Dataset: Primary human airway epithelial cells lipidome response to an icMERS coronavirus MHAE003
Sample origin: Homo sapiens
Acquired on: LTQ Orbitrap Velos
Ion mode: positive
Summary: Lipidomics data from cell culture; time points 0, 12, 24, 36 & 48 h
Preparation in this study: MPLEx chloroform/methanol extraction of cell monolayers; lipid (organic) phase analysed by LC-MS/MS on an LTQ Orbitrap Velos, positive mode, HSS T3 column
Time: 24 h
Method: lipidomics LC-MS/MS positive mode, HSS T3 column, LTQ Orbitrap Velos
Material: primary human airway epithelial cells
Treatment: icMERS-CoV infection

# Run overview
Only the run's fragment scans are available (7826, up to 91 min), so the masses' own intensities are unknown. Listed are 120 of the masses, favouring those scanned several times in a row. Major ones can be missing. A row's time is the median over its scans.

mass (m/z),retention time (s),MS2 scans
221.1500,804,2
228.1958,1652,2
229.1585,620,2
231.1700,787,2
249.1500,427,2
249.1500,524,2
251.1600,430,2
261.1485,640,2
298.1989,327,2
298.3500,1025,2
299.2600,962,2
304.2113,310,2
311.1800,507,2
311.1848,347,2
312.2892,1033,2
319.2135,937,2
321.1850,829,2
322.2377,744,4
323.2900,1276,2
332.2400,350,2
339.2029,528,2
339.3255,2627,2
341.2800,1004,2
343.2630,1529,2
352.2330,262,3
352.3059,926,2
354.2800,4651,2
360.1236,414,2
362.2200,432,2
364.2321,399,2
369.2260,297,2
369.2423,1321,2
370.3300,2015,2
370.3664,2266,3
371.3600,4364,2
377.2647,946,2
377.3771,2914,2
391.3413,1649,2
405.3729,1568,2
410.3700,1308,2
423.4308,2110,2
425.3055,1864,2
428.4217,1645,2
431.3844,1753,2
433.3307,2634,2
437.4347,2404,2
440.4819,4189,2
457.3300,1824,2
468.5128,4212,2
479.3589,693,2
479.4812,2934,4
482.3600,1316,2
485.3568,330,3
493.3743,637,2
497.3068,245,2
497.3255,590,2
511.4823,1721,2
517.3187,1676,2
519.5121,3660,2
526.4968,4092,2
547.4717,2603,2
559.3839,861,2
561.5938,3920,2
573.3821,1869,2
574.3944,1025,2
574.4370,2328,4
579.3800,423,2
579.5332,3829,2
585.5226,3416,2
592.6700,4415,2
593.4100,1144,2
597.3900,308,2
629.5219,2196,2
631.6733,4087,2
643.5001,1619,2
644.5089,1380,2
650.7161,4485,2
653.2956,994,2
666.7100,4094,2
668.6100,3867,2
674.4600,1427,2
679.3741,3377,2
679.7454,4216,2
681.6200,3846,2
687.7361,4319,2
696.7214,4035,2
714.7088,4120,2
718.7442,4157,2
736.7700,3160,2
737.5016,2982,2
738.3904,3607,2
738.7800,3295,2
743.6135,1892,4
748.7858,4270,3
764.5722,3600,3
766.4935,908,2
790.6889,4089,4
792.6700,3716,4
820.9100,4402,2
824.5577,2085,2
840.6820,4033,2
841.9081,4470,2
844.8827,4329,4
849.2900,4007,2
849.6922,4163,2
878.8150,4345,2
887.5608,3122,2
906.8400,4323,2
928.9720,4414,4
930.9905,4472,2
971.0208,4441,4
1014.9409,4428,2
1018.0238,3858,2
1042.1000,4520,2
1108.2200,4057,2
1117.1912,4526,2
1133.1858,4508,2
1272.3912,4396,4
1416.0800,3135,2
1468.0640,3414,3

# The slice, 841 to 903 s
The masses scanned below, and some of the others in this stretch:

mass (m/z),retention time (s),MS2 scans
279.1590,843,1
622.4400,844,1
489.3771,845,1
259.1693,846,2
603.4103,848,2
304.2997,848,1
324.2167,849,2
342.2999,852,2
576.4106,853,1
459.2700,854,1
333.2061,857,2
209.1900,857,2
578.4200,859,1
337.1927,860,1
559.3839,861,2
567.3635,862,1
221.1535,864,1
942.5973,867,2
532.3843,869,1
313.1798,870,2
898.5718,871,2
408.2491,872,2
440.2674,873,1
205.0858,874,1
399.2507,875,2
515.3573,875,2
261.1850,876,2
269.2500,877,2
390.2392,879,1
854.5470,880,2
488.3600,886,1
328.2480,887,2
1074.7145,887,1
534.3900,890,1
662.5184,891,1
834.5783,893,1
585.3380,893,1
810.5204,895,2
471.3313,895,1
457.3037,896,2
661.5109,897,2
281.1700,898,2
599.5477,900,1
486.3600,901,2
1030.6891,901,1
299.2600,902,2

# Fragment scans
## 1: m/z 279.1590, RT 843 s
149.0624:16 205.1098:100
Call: Ion formula probably C16H23O4+. A better scan would help confirm this. Some main peaks are unassigned, so the spectrum may be mixed.

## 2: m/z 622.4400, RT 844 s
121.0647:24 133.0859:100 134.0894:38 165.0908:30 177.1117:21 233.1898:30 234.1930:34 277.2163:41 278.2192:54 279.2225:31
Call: Ion formula probably C32H62NO10+. What was isolated is the M+2 isotope of that ion.

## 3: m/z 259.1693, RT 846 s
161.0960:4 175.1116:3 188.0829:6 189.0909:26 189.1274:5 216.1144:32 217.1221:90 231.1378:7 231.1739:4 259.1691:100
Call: The ion is C17H23O2+.
Peaks: 161.0960 = C11H13O+ (loss of C6H10O); 189.0909 = C12H13O2+ (loss of C5H10); 189.1274 = C13H17O+ (loss of C4H6O); 216.1144 = C14H16O2+•; 217.1221 = C14H17O2+ (loss of C3H6); 231.1378 = C15H19O2+ (loss of C2H4); 259.1691 = C17H23O2+ precursor

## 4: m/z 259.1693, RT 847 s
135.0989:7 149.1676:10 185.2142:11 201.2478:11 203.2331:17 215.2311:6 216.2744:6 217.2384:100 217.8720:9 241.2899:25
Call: The ion is C17H23O2+. A better scan would help confirm this. Some main peaks are unassigned, so the spectrum may be mixed.

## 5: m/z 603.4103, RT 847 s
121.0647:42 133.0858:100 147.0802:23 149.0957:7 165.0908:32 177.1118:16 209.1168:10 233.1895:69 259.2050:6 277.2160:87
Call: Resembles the [M+H]+ spectrum of Nonoxynol-9 (CCCCCCCCCc1ccc(OCCOCCOCCOCCOCCOCCOCCOCCOCCO)cc1, m/z 617.4259); the precursor differs by -CH2. Ion C32H59O10+, neutral C32H58O10. Reads as one CH2 fewer (demethylated form or lower homolog). The scaffold is a hypothesis.
Peaks: 121.0647 = C8H9O+; 133.0858 = C6H13O3+; 147.0802 = C10H11O+; 165.0908 = C10H13O2+; 177.1118 = C8H17O4+; 209.1168 = C12H17O3+; 233.1895 = C16H25O+; 277.2160 = C18H29O2+

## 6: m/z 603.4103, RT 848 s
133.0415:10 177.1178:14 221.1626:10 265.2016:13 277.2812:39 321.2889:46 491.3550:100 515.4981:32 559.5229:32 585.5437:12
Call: Ion formula probably C32H59O10+. A better scan would help confirm this. Some main peaks are unassigned, so the spectrum may be mixed.

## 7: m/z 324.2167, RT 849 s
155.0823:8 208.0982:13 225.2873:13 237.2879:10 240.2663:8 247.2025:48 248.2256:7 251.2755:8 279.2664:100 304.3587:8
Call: Ion formula probably C18H30NO4+. A better scan would help confirm this.

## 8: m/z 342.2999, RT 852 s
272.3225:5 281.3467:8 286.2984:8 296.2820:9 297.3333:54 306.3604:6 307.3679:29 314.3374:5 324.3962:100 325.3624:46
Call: The ion is C20H40NO3+. A better scan would help confirm this. Some main peaks are unassigned, so the spectrum may be mixed.

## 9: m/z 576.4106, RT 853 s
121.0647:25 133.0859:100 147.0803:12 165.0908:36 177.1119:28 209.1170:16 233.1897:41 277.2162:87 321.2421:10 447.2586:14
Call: Tentatively Anapoe-X-114, CC(C)(C)CC(C)(C)c1ccc(OCCOCCOCCOCCOCCOCCOCCOCCO)cc1 (C30H54O9, [M+NH4]+).
Peaks: 121.0647 = C8H9O+; 133.0859 = C6H13O3+; 147.0803 = C10H11O+; 165.0908 = C10H13O2+; 177.1119 = C8H17O4+; 209.1170 = C12H17O3+; 233.1897 = C16H25O+; 277.2162 = C18H29O2+; 447.2586 = C22H39O9+
Candidates for C30H54O9 [M+NH4]+, with the chance of each: Anapoe-X-114, CC(C)(C)CC(C)(C)c1ccc(OCCOCCOCCOCCOCCOCCOCCOCCO)cc1 61%; none of these 39%

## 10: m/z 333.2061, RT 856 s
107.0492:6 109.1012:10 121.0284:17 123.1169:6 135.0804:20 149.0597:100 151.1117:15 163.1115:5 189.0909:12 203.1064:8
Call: The ion is C20H29O4+.
Peaks: 107.0492 = C7H7O+; 109.1012 = C8H13+; 121.0284 = C7H5O2+; 123.1169 = C9H15+; 135.0804 = C9H11O+; 149.0597 = C9H9O2+; 151.1117 = C10H15O+; 163.1115 = C11H15O+; 189.0909 = C12H13O2+; 203.1064 = C13H15O2+

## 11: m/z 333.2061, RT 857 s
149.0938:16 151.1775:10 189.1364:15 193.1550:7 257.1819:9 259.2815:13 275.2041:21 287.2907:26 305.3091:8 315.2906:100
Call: The ion is C20H29O4+. A better scan would help confirm this. Some main peaks are unassigned, so the spectrum may be mixed.

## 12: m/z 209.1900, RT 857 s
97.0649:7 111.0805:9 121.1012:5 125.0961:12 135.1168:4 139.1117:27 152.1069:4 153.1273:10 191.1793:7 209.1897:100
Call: The ion is C14H25O+.
Peaks: 97.0649 = C6H9O+; 111.0805 = C7H11O+ (loss of C7H14); 121.1012 = C9H13+ (loss of C5H12O); 125.0961 = C8H13O+ (loss of C6H12); 135.1168 = C10H15+ (loss of C4H10O); 139.1117 = C9H15O+ (loss of C5H10); 153.1273 = C10H17O+ (loss of C4H8); 191.1793 = C14H23+ (loss of H2O); 209.1897 = C14H25O+ precursor

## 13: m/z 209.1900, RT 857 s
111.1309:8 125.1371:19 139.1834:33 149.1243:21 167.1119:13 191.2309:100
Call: The ion is C14H25O+. A better scan would help confirm this. Some main peaks are unassigned, so the spectrum may be mixed.

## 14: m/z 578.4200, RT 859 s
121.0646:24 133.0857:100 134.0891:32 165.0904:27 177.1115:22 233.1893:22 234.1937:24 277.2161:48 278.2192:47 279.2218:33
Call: Unassigned.

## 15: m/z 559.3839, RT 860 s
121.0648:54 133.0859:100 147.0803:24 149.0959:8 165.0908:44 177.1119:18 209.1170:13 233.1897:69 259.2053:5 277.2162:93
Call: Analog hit: Nonoxynol-9 | CCCCCCCCCc1ccc(OCCOCCOCCOCCOCCOCCOCCOCCOCCO)cc1 | [M+H]+ | delta -58.0419 | -C3H6O. Ion C30H55O9+, neutral C30H54O9. The formula is firmer than the structure.
Peaks: 121.0648 = C8H9O+; 133.0859 = C6H13O3+; 147.0803 = C10H11O+; 165.0908 = C10H13O2+; 177.1119 = C8H17O4+; 209.1170 = C12H17O3+; 233.1897 = C16H25O+; 277.2162 = C18H29O2+

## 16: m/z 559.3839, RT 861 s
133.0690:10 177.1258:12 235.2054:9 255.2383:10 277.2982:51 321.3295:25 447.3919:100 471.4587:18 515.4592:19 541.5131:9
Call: The ion is C30H55O9+. A better scan would help confirm this. Some main peaks are unassigned, so the spectrum may be mixed.

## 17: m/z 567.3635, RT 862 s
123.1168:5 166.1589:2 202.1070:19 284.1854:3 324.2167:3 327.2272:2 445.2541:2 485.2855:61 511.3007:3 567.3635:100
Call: Likely formula C30H50N2O8 ([M+H]+, ion C30H51N2O8+).
Peaks: 123.1168 = C9H15+; 202.1070 = C9H16NO4+; 284.1854 = C15H26NO4+; 324.2167 = C18H30NO4+; 485.2855 = C24H41N2O8+ (loss of C6H10); 511.3007 = C26H43N2O8+ (loss of C4H8); 567.3635 = C30H51N2O8+ precursor

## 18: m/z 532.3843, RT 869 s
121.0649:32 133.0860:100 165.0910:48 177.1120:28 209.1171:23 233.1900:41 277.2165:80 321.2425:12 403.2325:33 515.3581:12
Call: Likely CC(C)(C)CC(C)(C)c1ccc(OCCOCCOCCOCCOCCOCCOCCO)cc1 (C28H50O8, [M+NH4]+). Likely class: Benzene and substituted derivatives.
Peaks: 121.0649 = C8H9O+; 165.0910 = C10H13O2+; 209.1171 = C12H17O3+; 233.1900 = C16H25O+; 277.2165 = C18H29O2+; 403.2325 = C20H35O8+; 515.3581 = C28H51O8+ (loss of NH3)
Candidates for C28H50O8 [M+NH4]+, with the chance of each: CC(C)(C)CC(C)(C)c1ccc(OCCOCCOCCOCCOCCOCCOCCO)cc1 74%; none of these 26%

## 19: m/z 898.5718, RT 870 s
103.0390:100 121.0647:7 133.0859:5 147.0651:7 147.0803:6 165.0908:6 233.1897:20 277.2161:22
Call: Likely formula C44H80O17 ([M+NH4]+, ion C44H84NO17+).
Peaks: 103.0390 = C4H7O3+; 121.0647 = C8H9O+; 133.0859 = C6H13O3+; 147.0651 = C6H11O4+; 147.0803 = C10H11O+; 165.0908 = C10H13O2+; 233.1897 = C16H25O+; 277.2161 = C18H29O2+
Candidates for C44H80O17 [M+NH4]+, with the chance of each: CCCCCCCCc1ccc(OCCOCCOCCOCCOCCOCCOCCOCCOCCOCCOCCOCCOCCOCCOCC(=O)O)cc1 26%; CC(C)(C)CC(C)(C)c1ccc(OCCOCCOCCOCCOCCOCCOCCOCCOCCOCCOCCOCCOCCOCCOCC(=O)O)cc1 (in silico) 9%; none of these 65%

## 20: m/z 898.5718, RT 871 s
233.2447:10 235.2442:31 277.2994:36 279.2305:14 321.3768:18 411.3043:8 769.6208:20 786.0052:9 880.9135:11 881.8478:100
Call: The ion is C44H84NO17+. A better scan would help confirm this. Some main peaks are unassigned, so the spectrum may be mixed.

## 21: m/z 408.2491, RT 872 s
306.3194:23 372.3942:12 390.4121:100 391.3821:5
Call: Ion formula probably C21H34N3O5+. A better scan would help confirm this. Some main peaks are unassigned, so the spectrum may be mixed.

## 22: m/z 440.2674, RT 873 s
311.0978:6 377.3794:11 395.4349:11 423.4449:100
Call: Ion formula probably C20H42NO7S+. Some main peaks are unassigned, so the spectrum may be mixed.

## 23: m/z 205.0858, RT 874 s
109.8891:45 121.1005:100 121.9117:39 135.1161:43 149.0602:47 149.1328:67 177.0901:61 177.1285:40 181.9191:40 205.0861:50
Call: Ion formula probably C12H13O3+.

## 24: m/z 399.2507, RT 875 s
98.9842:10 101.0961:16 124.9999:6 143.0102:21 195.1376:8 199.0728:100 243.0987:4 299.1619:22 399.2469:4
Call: [M+H]+ of C18H39O7P. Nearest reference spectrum Tri(butoxyethyl)phosphate, CCCCOCCOP(=O)(OCCOCCCC)OCCOCCCC; the fit is partial, so an isomer is as likely.
Peaks: 98.9842 = H4O4P+; 101.0961 = C6H13O+; 124.9999 = C2H6O4P+; 143.0102 = C2H8O5P+; 199.0728 = C6H16O5P+; 243.0987 = C8H20O6P+; 299.1619 = C12H28O6P+; 399.2469 = C18H40O7P+ precursor

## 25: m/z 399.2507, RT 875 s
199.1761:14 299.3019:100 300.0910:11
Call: The ion is C18H40O7P+. A better scan would help confirm this. Some main peaks are unassigned, so the spectrum may be mixed.

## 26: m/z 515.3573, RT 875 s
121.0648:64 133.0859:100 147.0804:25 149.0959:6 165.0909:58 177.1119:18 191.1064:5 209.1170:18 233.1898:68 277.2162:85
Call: Tentatively CC(C)(C)CC(C)(C)c1ccc(OCCOCCOCCOCCOCCOCCOCCO)cc1 (C28H50O8, [M+H]+).
Peaks: 121.0648 = C8H9O+; 147.0804 = C10H11O+; 149.0959 = C10H13O+; 165.0909 = C10H13O2+; 191.1064 = C12H15O2+; 209.1170 = C12H17O3+; 233.1898 = C16H25O+; 277.2162 = C18H29O2+
Candidates for C28H50O8 [M+H]+, with the chance of each: CC(C)(C)CC(C)(C)c1ccc(OCCOCCOCCOCCOCCOCCOCCO)cc1 67%; CCCCCCCCc1ccc(OCCOCCOCCOCCOCCOCCOCCO)cc1 3%; none of these 30%

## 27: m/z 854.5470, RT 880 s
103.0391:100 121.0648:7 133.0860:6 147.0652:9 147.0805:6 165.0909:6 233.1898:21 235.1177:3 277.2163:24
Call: Tentatively CCCCCCCCc1ccc(OCCOCCOCCOCCOCCOCCOCCOCCOCCOCCOCCOCCOCCOCC(=O)O)cc1 or a related isomer (C42H76O16, [M+NH4]+).
Peaks: 103.0391 = C4H7O3+; 121.0648 = C8H9O+; 133.0860 = C6H13O3+; 147.0652 = C6H11O4+; 147.0805 = C10H11O+; 165.0909 = C10H13O2+; 233.1898 = C16H25O+; 277.2163 = C18H29O2+

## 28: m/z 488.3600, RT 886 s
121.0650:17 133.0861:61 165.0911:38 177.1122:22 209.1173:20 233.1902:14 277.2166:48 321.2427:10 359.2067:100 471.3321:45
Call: Likely CC(C)(C)CC(C)(C)c1ccc(OCCOCCOCCOCCOCCOCCO)cc1 (C26H46O7, [M+NH4]+).
Peaks: 121.0650 = C8H9O+; 165.0911 = C10H13O2+; 209.1173 = C12H17O3+; 233.1902 = C16H25O+; 359.2067 = C18H31O7+; 471.3321 = C26H47O7+ (loss of NH3)
Candidates for C26H46O7 [M+NH4]+, with the chance of each: CC(C)(C)CC(C)(C)c1ccc(OCCOCCOCCOCCOCCOCCO)cc1 73%; none of these 27%

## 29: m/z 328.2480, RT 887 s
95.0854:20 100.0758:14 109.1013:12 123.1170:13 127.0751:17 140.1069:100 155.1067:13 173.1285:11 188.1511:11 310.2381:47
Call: Ion formula probably C18H34NO4+.
Peaks: 95.0854 = C7H11+; 100.0758 = C5H10NO+; 109.1013 = C8H13+; 123.1170 = C9H15+; 127.0751 = C7H11O2+; 140.1069 = C8H14NO+; 155.1067 = C9H15O2+; 310.2381 = C18H32NO3+ (loss of H2O)

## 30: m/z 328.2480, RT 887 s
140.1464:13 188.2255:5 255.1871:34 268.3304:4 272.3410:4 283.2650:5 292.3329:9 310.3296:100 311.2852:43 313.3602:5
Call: The ion is C18H34NO4+. A better scan would help confirm this. Some main peaks are unassigned, so the spectrum may be mixed.

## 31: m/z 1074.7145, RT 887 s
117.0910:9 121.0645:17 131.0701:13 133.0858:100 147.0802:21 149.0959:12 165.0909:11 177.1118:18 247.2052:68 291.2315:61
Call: Ion formula probably C53H104NO20+.
Peaks: 117.0910 = C6H13O2+; 121.0645 = C8H9O+; 131.0701 = C6H11O3+; 133.0858 = C6H13O3+; 147.0802 = C10H11O+; 149.0959 = C10H13O+; 165.0909 = C10H13O2+; 177.1118 = C8H17O4+; 247.2052 = C17H27O+; 291.2315 = C19H31O2+
Candidates for C53H100O20 [M+NH4]+, with the chance of each: CCCCCCCCCc1ccc(OCCOCCOCCOCCOCCOCCOCCOCCOCCOCCOCCOCCOCCOCCOCCOCCOCCOCCOCCO)cc1 44%; none of these 56%

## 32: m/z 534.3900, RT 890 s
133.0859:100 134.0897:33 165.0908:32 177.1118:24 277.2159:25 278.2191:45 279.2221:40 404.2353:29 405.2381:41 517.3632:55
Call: Precursor loses NH3 to 517.3632. Ranked ion formulas (unconfirmed): C30H52N3O5+, score 0.47.

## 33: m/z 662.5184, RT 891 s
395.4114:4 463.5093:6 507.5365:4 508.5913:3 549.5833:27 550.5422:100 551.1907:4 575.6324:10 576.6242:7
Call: Reads as inorganic or metal-containing ion.

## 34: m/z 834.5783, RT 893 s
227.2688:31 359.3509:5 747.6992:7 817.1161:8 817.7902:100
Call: Ion formula probably C40H84NO16+. A better scan would help confirm this. Some main peaks are unassigned, so the spectrum may be mixed.

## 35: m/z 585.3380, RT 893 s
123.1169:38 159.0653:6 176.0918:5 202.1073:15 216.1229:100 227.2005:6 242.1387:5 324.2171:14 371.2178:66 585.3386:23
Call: By mass alone: 123.1169 C9H15+. Ranked ion formulas (unconfirmed): C29H49N2O10+, score 0.08.

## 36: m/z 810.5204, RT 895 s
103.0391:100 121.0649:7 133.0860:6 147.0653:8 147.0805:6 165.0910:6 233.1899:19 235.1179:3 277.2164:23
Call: Likely formula C40H72O15 ([M+NH4]+, ion C40H76NO15+).
Peaks: 103.0391 = C4H7O3+; 121.0649 = C8H9O+; 133.0860 = C6H13O3+; 147.0653 = C6H11O4+; 147.0805 = C10H11O+; 165.0910 = C10H13O2+; 233.1899 = C16H25O+; 277.2164 = C18H29O2+
Candidates for C40H72O15 [M+NH4]+, with the chance of each: CCCCCCCCc1ccc(OCCOCCOCCOCCOCCOCCOCCOCCOCCOCCOCCOCCOCC(=O)O)cc1 25%; CC(C)(C)CC(C)(C)c1ccc(OCCOCCOCCOCCOCCOCCOCCOCCOCCOCCOCCOCCOCC(=O)O)cc1 (in silico) 13%; none of these 62%

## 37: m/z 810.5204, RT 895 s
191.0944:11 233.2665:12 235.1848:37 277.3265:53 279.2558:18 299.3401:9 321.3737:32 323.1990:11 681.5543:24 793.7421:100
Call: The ion is C40H76NO15+. A better scan would help confirm this. Some main peaks are unassigned, so the spectrum may be mixed.

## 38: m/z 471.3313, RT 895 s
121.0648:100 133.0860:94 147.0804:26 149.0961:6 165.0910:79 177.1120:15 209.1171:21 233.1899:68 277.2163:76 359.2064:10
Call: Tentatively CC(C)(C)CC(C)(C)c1ccc(OCCOCCOCCOCCOCCOCCO)cc1 (C26H46O7, [M+H]+). Likely class: Benzene and substituted derivatives.
Peaks: 121.0648 = C8H9O+; 147.0804 = C10H11O+; 149.0961 = C10H13O+; 165.0910 = C10H13O2+; 209.1171 = C12H17O3+; 233.1899 = C16H25O+; 277.2163 = C18H29O2+; 359.2064 = C18H31O7+
Candidates for C26H46O7 [M+H]+, with the chance of each: CC(C)(C)CC(C)(C)c1ccc(OCCOCCOCCOCCOCCOCCO)cc1 67%; none of these 33%

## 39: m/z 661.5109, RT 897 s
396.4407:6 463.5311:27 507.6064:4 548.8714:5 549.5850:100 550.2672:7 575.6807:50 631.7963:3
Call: Reads as inorganic or metal-containing ion.

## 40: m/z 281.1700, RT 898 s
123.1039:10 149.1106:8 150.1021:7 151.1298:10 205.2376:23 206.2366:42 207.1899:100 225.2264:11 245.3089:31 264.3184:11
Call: By mass alone: 150.1021 C8H12N3+.

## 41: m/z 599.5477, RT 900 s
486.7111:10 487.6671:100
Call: Reads as inorganic or metal-containing ion.

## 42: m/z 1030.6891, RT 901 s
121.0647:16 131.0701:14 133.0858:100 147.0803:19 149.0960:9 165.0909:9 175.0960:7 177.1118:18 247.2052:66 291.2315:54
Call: Tentatively CCCCCCCCCc1ccc(OCCOCCOCCOCCOCCOCCOCCOCCOCCOCCOCCOCCOCCOCCOCCOCCOCCOCCO)cc1 (C51H96O19, [M+NH4]+).
Peaks: 121.0647 = C8H9O+; 131.0701 = C6H11O3+; 133.0858 = C6H13O3+; 147.0803 = C10H11O+; 149.0960 = C10H13O+; 165.0909 = C10H13O2+; 175.0960 = C8H15O4+; 177.1118 = C8H17O4+; 247.2052 = C17H27O+; 291.2315 = C19H31O2+
Candidates for C51H96O19 [M+NH4]+, with the chance of each: CCCCCCCCCc1ccc(OCCOCCOCCOCCOCCOCCOCCOCCOCCOCCOCCOCCOCCOCCOCCOCCOCCOCCO)cc1 68%; none of these 32%

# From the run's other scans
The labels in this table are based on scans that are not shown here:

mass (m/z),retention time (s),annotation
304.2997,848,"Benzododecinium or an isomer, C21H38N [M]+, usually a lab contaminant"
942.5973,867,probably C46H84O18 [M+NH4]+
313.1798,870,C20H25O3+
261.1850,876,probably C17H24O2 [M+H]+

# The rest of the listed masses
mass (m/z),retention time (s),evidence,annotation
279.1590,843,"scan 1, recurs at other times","tentatively C16H23O4+ (the spectrum may be mixed) (perhaps background, or a peak's tail)"
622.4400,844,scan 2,perhaps an isotope peak of C32H62NO10+
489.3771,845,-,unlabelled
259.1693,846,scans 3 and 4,C17H23O2+
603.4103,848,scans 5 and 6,probably C32H58O10 [M+H]+
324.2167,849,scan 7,tentatively C18H30NO4+
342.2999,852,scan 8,probably C20H40NO3+ (the spectrum may be mixed)
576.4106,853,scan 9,"tentatively Anapoe-X-114, C30H54O9 [M+NH4]+, usually a lab contaminant"
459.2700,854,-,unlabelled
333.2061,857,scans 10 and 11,C20H29O4+
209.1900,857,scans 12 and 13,C14H25O+
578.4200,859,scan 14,unlabelled
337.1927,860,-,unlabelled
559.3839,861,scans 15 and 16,probably C30H54O9 [M+H]+
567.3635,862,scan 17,probably C30H50N2O8 [M+H]+
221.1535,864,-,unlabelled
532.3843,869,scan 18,"likely CC(C)(C)CC(C)(C)c1ccc(OCCOCCOCCOCCOCCOCCOCCO)cc1, C28H50O8 [M+NH4]+, usually a lab contaminant"
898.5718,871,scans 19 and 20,probably C44H80O17 [M+NH4]+
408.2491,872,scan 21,tentatively C21H34N3O5+ (the spectrum may be mixed)
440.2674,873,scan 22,tentatively C20H42NO7S+ (the spectrum may be mixed)
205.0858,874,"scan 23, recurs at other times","tentatively C12H13O3+ (perhaps background, or a peak's tail)"
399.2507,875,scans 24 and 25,"tentatively Tri(butoxyethyl)phosphate or an isomer, C18H39O7P [M+H]+, usually a lab contaminant"
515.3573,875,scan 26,"tentatively CC(C)(C)CC(C)(C)c1ccc(OCCOCCOCCOCCOCCOCCOCCO)cc1, C28H50O8 [M+H]+, usually a lab contaminant"
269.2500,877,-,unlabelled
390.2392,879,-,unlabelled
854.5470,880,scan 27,"tentatively CCCCCCCCc1ccc(OCCOCCOCCOCCOCCOCCOCCOCCOCCOCCOCCOCCOCCOCC(=O)O)cc1 or an isomer, C42H76O16 [M+NH4]+, usually a lab contaminant"
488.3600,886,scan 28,"likely CC(C)(C)CC(C)(C)c1ccc(OCCOCCOCCOCCOCCOCCO)cc1, C26H46O7 [M+NH4]+, usually a lab contaminant"
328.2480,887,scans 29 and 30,tentatively C18H34NO4+
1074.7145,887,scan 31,tentatively C53H104NO20+
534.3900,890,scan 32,unlabelled
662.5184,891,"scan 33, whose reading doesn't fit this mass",unlabelled
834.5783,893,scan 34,tentatively C40H84NO16+ (the spectrum may be mixed)
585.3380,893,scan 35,unlabelled
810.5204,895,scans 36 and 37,probably C40H72O15 [M+NH4]+
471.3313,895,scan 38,"tentatively CC(C)(C)CC(C)(C)c1ccc(OCCOCCOCCOCCOCCOCCO)cc1, C26H46O7 [M+H]+, usually a lab contaminant"
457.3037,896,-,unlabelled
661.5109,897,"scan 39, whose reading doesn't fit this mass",unlabelled
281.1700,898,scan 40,unlabelled
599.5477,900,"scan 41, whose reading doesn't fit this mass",unlabelled
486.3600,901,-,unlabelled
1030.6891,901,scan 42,"tentatively CCCCCCCCCc1ccc(OCCOCCOCCOCCOCCOCCOCCOCCOCCOCCOCCOCCOCCOCCOCCOCCOCCOCCO)cc1, C51H96O19 [M+NH4]+, usually a lab contaminant"
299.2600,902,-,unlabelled